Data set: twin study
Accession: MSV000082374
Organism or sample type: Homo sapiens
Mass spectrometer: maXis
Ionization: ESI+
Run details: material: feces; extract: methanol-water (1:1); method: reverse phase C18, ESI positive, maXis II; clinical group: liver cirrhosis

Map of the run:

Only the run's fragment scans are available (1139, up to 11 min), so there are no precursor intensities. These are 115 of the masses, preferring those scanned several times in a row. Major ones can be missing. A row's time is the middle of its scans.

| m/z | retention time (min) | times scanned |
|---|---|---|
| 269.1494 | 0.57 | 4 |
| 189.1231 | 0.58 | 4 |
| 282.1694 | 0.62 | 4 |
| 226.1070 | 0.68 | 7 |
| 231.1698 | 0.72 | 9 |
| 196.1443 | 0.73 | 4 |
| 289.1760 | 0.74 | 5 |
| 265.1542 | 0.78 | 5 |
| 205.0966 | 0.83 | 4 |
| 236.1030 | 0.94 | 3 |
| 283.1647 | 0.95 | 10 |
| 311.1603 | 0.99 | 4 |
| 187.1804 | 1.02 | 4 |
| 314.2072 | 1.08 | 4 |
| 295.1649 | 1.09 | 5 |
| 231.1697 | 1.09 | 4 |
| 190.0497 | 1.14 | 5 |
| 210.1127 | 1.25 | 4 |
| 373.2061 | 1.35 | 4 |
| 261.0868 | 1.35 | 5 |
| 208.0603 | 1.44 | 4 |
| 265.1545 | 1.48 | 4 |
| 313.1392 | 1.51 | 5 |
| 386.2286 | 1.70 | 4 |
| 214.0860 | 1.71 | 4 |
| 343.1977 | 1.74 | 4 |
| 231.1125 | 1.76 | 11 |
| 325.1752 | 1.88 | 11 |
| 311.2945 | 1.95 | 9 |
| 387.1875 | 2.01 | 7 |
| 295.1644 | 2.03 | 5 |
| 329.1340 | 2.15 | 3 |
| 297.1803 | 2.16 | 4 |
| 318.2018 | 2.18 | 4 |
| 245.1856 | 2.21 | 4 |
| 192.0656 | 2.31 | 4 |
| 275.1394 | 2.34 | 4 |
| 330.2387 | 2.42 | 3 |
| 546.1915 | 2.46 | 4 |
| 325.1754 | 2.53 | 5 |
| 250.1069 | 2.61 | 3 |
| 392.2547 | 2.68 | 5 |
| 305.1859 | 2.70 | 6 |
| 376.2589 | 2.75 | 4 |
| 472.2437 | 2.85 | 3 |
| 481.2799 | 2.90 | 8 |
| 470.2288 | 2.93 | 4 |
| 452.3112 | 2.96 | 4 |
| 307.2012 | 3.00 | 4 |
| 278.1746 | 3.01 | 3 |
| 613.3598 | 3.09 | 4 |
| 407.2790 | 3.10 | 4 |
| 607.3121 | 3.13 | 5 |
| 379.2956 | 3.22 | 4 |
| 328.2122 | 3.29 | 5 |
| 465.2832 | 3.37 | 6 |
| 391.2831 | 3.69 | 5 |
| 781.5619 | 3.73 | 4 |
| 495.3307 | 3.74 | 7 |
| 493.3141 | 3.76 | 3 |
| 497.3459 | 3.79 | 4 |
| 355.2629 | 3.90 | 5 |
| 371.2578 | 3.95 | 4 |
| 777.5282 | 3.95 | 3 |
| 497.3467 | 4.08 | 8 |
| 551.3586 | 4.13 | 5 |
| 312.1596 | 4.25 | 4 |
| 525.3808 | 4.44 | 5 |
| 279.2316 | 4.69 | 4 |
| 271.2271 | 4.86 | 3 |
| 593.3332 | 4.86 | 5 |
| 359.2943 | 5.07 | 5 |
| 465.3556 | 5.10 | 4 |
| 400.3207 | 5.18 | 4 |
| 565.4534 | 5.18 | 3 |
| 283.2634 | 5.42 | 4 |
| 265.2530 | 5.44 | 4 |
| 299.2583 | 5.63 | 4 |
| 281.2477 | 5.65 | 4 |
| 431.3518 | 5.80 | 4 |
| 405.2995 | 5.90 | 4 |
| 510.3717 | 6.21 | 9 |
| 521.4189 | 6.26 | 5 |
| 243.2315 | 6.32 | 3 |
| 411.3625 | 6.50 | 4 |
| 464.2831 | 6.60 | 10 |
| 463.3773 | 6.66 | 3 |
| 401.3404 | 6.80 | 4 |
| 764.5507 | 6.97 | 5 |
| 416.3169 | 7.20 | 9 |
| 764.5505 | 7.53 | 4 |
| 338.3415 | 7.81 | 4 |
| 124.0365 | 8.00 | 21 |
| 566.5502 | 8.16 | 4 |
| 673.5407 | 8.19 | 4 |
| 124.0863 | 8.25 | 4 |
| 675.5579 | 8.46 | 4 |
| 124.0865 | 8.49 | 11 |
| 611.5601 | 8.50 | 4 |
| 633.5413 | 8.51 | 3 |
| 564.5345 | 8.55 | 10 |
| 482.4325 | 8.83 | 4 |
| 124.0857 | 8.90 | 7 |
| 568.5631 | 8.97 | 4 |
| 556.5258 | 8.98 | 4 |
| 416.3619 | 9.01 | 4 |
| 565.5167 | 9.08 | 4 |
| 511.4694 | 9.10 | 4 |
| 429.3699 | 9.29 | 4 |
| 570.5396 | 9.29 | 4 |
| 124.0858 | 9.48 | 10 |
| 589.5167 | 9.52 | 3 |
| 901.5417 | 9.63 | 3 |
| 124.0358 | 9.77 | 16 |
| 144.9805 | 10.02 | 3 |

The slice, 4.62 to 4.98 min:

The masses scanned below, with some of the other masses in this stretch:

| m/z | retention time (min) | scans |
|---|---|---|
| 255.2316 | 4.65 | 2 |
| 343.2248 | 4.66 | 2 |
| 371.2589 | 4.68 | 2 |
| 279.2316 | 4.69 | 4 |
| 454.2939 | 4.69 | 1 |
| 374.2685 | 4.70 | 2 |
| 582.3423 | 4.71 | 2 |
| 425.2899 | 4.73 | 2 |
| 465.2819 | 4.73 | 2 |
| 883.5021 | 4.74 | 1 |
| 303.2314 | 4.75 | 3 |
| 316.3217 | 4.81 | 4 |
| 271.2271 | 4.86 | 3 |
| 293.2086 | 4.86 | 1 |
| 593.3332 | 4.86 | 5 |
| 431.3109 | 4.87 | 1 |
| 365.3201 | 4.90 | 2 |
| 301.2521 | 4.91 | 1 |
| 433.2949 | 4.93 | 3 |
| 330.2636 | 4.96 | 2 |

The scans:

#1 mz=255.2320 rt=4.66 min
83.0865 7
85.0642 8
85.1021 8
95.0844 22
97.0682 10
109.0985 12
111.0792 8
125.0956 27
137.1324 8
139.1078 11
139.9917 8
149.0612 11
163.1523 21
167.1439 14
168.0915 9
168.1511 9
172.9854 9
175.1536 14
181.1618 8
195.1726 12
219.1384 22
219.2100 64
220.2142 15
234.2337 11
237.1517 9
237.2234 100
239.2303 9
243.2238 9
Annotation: Tentative composition C16H31O2+.

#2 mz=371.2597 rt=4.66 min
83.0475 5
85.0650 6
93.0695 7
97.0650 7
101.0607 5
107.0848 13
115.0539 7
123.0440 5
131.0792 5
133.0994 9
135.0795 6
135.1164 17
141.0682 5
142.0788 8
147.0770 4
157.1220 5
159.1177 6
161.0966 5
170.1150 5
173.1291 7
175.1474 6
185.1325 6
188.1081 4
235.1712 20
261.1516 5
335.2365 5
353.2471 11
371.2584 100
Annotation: Low-mass fragments fit 157.1220 C9H17O2+, 135.1164 C10H15+, 123.0440 C7H7O2+, 115.0539 C9H7+, 107.0848 C8H11+, 97.0650 C6H9O+, 93.0695 C7H9+, 85.0650 C5H9O+.

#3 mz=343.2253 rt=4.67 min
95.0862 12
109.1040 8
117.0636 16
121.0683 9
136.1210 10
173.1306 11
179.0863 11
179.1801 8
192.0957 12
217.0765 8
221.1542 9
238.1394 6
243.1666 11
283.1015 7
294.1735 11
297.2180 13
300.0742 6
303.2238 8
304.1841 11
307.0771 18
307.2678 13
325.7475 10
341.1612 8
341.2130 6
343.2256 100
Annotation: Tentative composition C20H32NaO3+. This scan alone may not settle the call.

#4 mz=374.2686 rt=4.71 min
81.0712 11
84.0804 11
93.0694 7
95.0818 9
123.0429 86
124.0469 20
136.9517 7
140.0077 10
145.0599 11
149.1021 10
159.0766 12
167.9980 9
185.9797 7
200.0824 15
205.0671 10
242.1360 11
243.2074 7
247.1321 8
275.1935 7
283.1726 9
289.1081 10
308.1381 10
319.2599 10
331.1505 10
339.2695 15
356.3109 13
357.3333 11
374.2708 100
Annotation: Low-mass fragments fit 159.0766 C6H11N2O3+, 145.0599 C5H9N2O3+, 93.0694 C7H9+, 84.0804 C5H10N+.

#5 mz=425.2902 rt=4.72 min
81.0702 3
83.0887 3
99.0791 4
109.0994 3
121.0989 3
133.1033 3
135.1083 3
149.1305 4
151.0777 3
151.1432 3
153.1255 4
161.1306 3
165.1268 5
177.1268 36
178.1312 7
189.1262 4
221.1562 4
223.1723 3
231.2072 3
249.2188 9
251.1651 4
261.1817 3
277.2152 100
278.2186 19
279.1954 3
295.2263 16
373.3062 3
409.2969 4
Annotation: Ranked ion formulas (unconfirmed): C24H41O6+ 0.11; C25H37N4O2+ 0.09. Low-mass fragments fit 165.1268 C11H17O+.

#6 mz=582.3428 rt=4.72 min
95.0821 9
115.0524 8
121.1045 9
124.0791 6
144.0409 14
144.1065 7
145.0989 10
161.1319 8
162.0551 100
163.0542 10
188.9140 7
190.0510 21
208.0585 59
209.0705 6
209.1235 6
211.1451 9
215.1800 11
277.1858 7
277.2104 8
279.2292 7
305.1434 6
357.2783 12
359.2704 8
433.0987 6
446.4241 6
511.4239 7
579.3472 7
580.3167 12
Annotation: Low-mass fragments fit 163.0542 C13H7+, 161.1319 C12H17+.

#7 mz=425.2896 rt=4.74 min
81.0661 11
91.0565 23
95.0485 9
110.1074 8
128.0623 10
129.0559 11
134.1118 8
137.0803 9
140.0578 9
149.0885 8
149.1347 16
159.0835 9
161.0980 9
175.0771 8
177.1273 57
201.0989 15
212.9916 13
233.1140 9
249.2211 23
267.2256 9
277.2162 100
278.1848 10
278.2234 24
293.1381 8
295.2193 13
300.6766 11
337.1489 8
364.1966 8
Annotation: Ranked ion formulas (unconfirmed): C24H41O6+ 0.42.

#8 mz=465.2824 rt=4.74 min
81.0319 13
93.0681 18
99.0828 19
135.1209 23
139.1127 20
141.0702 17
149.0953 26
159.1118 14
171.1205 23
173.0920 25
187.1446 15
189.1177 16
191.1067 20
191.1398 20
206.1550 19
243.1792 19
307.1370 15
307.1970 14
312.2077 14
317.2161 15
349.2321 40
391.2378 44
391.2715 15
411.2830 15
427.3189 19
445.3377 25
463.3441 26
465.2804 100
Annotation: Low-mass fragments fit 173.0920 C7H13N2O3+.

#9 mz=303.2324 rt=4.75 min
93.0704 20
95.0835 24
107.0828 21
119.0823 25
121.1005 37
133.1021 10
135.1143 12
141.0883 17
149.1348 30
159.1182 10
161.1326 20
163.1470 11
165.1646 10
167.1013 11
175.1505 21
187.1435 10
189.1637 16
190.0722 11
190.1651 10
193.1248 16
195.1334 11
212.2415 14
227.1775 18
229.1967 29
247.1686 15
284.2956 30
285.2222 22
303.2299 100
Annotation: Ion formula C20H31O2+; adduct and structure open. This scan alone may not settle the call.

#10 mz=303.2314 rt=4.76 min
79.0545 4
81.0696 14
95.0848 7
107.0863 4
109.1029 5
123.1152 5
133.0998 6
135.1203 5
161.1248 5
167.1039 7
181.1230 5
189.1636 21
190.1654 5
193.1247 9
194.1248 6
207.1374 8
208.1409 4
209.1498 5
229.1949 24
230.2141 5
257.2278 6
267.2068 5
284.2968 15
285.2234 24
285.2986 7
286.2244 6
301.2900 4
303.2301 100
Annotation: Ion formula C20H31O2+; adduct and structure open.

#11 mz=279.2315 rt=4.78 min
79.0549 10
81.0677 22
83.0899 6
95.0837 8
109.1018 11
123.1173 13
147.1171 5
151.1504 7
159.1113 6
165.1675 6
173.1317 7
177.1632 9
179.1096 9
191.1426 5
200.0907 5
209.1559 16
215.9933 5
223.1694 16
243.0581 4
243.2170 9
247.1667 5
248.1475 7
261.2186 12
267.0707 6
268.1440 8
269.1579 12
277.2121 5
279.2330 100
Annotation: Losses from the precursor: C4H8 to 223.1694. Low-mass fragments fit 147.1171 C11H15+.

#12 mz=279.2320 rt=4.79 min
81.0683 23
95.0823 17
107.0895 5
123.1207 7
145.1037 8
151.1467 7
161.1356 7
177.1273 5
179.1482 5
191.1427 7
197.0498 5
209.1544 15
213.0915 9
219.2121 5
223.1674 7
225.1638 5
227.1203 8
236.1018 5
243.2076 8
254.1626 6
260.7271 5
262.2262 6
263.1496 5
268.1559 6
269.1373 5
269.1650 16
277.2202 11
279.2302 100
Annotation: Ion formula C18H31O2+; adduct and structure open. This scan alone may not settle the call.

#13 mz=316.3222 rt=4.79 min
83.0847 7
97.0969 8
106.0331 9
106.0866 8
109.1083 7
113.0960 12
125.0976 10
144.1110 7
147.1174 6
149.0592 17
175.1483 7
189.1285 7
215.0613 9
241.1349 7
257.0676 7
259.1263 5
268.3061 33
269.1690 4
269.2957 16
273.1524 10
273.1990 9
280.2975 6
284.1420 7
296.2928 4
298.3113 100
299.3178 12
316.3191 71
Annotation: Losses from the precursor: H2O to 298.3113. Low-mass fragments fit 113.0960 C7H13O+, 106.0866 C4H12NO2+, 83.0847 C6H11+.

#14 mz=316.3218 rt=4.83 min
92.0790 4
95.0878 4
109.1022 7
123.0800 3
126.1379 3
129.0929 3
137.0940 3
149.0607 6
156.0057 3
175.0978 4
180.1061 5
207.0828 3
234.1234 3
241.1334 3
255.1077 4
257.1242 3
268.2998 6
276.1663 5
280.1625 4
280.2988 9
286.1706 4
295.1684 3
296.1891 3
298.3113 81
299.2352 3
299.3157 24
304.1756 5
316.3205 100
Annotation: Tentative composition C19H42NO2+. This scan alone may not settle the call.

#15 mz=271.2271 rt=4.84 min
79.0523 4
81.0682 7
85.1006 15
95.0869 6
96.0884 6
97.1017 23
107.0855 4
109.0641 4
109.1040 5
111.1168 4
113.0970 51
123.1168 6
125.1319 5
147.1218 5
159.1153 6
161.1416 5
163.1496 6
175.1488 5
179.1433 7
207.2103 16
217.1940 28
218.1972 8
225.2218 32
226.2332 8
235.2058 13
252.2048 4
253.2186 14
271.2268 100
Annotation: Ion formula C16H31O3+; adduct and structure open. This scan alone may not settle the call.

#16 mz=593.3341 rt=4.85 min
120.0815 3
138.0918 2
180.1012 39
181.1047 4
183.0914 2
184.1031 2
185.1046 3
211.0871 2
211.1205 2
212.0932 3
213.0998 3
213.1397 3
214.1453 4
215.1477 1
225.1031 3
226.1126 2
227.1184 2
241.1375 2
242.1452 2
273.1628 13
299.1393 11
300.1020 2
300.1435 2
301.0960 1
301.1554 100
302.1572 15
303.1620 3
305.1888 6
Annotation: Ion formula C33H45N4O6+; adduct and structure open. Estimated probability 1.00.
Assigned peaks: 180.1012 C10H14NO2+; 273.1628 C21H21+; 299.1393 C17H19N2O3+; 301.1554 C20H19N3+•; 305.1888 C22H25O+

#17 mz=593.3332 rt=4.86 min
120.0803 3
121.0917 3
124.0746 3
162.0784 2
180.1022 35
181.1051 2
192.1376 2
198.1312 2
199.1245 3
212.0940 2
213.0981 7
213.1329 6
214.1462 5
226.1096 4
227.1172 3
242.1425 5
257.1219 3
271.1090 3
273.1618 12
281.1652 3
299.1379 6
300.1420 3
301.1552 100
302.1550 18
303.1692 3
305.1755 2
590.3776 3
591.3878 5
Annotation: C33H45N4O6+; most likely C33H44N4O6 as [M+H]+. No structure assigned. Estimated probability 0.94.
Assigned peaks: 180.1022 C10H14NO2+; 213.0981 C8H13N4O3+; 299.1379 C17H19N2O3+; 301.1552 C17H21N2O3+
Chance of each structure for C33H44N4O6 [M+H]+: Urobilinogen, CCC1=C(C)C(Cc2[nH]c(Cc3[nH]c(CC4NC(=O)C(C)=C4CC)c(C)c3CCC(=O)O)c(CCC(=O)O)c2C)NC1=O: 45%; other: 55%

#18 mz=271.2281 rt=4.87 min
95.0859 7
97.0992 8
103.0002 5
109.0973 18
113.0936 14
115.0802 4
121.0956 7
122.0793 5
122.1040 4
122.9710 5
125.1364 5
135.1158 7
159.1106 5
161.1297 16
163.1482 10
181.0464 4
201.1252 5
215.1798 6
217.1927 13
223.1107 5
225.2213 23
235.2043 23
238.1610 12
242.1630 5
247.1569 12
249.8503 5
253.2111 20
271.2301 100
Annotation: Low-mass fragments fit 95.0859 C7H11+.

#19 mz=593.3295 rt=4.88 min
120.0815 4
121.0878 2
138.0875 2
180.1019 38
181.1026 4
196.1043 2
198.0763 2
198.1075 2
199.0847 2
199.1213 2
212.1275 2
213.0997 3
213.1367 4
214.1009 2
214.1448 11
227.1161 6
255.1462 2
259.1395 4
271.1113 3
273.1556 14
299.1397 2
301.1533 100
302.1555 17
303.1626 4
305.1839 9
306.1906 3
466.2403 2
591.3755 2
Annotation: Ion formula C33H45N4O6+; adduct and structure open. Estimated probability 1.00.
Assigned peaks: 180.1019 C10H14NO2+; 273.1556 C11H21N4O4+; 301.1533 C17H21N2O3+

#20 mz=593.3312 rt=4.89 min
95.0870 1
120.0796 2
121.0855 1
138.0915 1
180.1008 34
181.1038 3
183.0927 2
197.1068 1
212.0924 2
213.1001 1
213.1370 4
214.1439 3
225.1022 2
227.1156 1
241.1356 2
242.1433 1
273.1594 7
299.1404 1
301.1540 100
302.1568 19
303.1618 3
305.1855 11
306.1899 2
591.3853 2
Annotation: Ion formula C33H45N4O6+; adduct and structure open. Estimated probability 1.00. Likely class: Tetrapyrroles and derivatives.
Assigned peaks: 180.1008 C10H14NO2+; 273.1594 C16H21N2O2+; 301.1540 C17H21N2O3+; 305.1855 C17H25N2O3+

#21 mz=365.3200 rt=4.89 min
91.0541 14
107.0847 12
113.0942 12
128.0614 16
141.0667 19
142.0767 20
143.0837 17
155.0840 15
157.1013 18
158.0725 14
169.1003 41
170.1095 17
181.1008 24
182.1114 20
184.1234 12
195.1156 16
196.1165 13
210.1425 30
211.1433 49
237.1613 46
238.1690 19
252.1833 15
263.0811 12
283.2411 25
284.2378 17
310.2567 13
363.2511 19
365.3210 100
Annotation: Low-mass fragments fit 169.1003 C13H13+, 157.1013 C12H13+, 107.0847 C8H11+, 91.0541 C7H7+.

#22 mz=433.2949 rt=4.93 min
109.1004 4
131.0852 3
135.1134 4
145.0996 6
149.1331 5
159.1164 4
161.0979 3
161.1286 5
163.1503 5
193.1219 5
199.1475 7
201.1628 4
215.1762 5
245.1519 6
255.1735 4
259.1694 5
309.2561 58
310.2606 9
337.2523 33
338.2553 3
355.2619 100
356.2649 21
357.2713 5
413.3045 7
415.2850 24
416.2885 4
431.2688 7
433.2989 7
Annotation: C26H41O5+; most likely C26H40O5 as [M+H]+. No structure assigned. Estimated probability 0.82.
Assigned peaks: 159.1164 C12H15+; 193.1219 C12H17O2+; 199.1475 C15H19+; 255.1735 C18H23O+ (loss of C8H18O4); 259.1694 C17H23O2+ (loss of C9H18O3); 309.2561 C23H33+ (loss of C3H8O5); 337.2523 C24H33O+; 355.2619 C24H35O2+ (loss of C2H6O3); 433.2989 precursor
Chance of each structure for C26H40O5 [M+H]+: CC(=O)OC1CCC2(C)C(CCC3C2CC(=O)C2(C)C(C(C)CCC(=O)O)CCC32)C1: 44%; other: 56%

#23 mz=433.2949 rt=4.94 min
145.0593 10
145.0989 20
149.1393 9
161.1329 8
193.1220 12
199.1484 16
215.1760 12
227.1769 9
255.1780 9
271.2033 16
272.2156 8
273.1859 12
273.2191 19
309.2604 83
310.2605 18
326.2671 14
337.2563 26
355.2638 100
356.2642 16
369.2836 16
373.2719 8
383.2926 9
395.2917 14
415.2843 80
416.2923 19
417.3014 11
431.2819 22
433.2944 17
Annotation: Ion formula C26H41O5+; adduct and structure open. This scan alone may not settle the call.

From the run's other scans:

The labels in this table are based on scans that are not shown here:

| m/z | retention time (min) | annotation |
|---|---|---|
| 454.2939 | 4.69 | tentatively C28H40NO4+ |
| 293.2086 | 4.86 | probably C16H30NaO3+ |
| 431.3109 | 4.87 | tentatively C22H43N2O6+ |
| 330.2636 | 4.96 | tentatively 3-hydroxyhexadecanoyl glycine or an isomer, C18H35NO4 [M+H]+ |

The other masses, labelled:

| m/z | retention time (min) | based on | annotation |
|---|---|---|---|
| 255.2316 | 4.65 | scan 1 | tentatively C16H31O2+ |
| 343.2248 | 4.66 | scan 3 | tentatively C20H32NaO3+ |
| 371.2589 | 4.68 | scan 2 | not assigned |
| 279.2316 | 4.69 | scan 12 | probably C18H31O2+ |
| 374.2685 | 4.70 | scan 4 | not assigned |
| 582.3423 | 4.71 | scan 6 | not assigned |
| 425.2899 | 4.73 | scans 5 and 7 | not assigned |
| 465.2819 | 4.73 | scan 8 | not assigned |
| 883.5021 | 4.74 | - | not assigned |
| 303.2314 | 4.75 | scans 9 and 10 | probably C20H31O2+ |
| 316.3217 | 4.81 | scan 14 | tentatively C19H42NO2+ |
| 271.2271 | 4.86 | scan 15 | probably C16H31O3+ |
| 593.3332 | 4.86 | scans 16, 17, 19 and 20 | probably C33H44N4O6 [M+H]+ |
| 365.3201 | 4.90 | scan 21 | not assigned |
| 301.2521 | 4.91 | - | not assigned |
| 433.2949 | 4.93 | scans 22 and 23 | probably C26H40O5 [M+H]+ |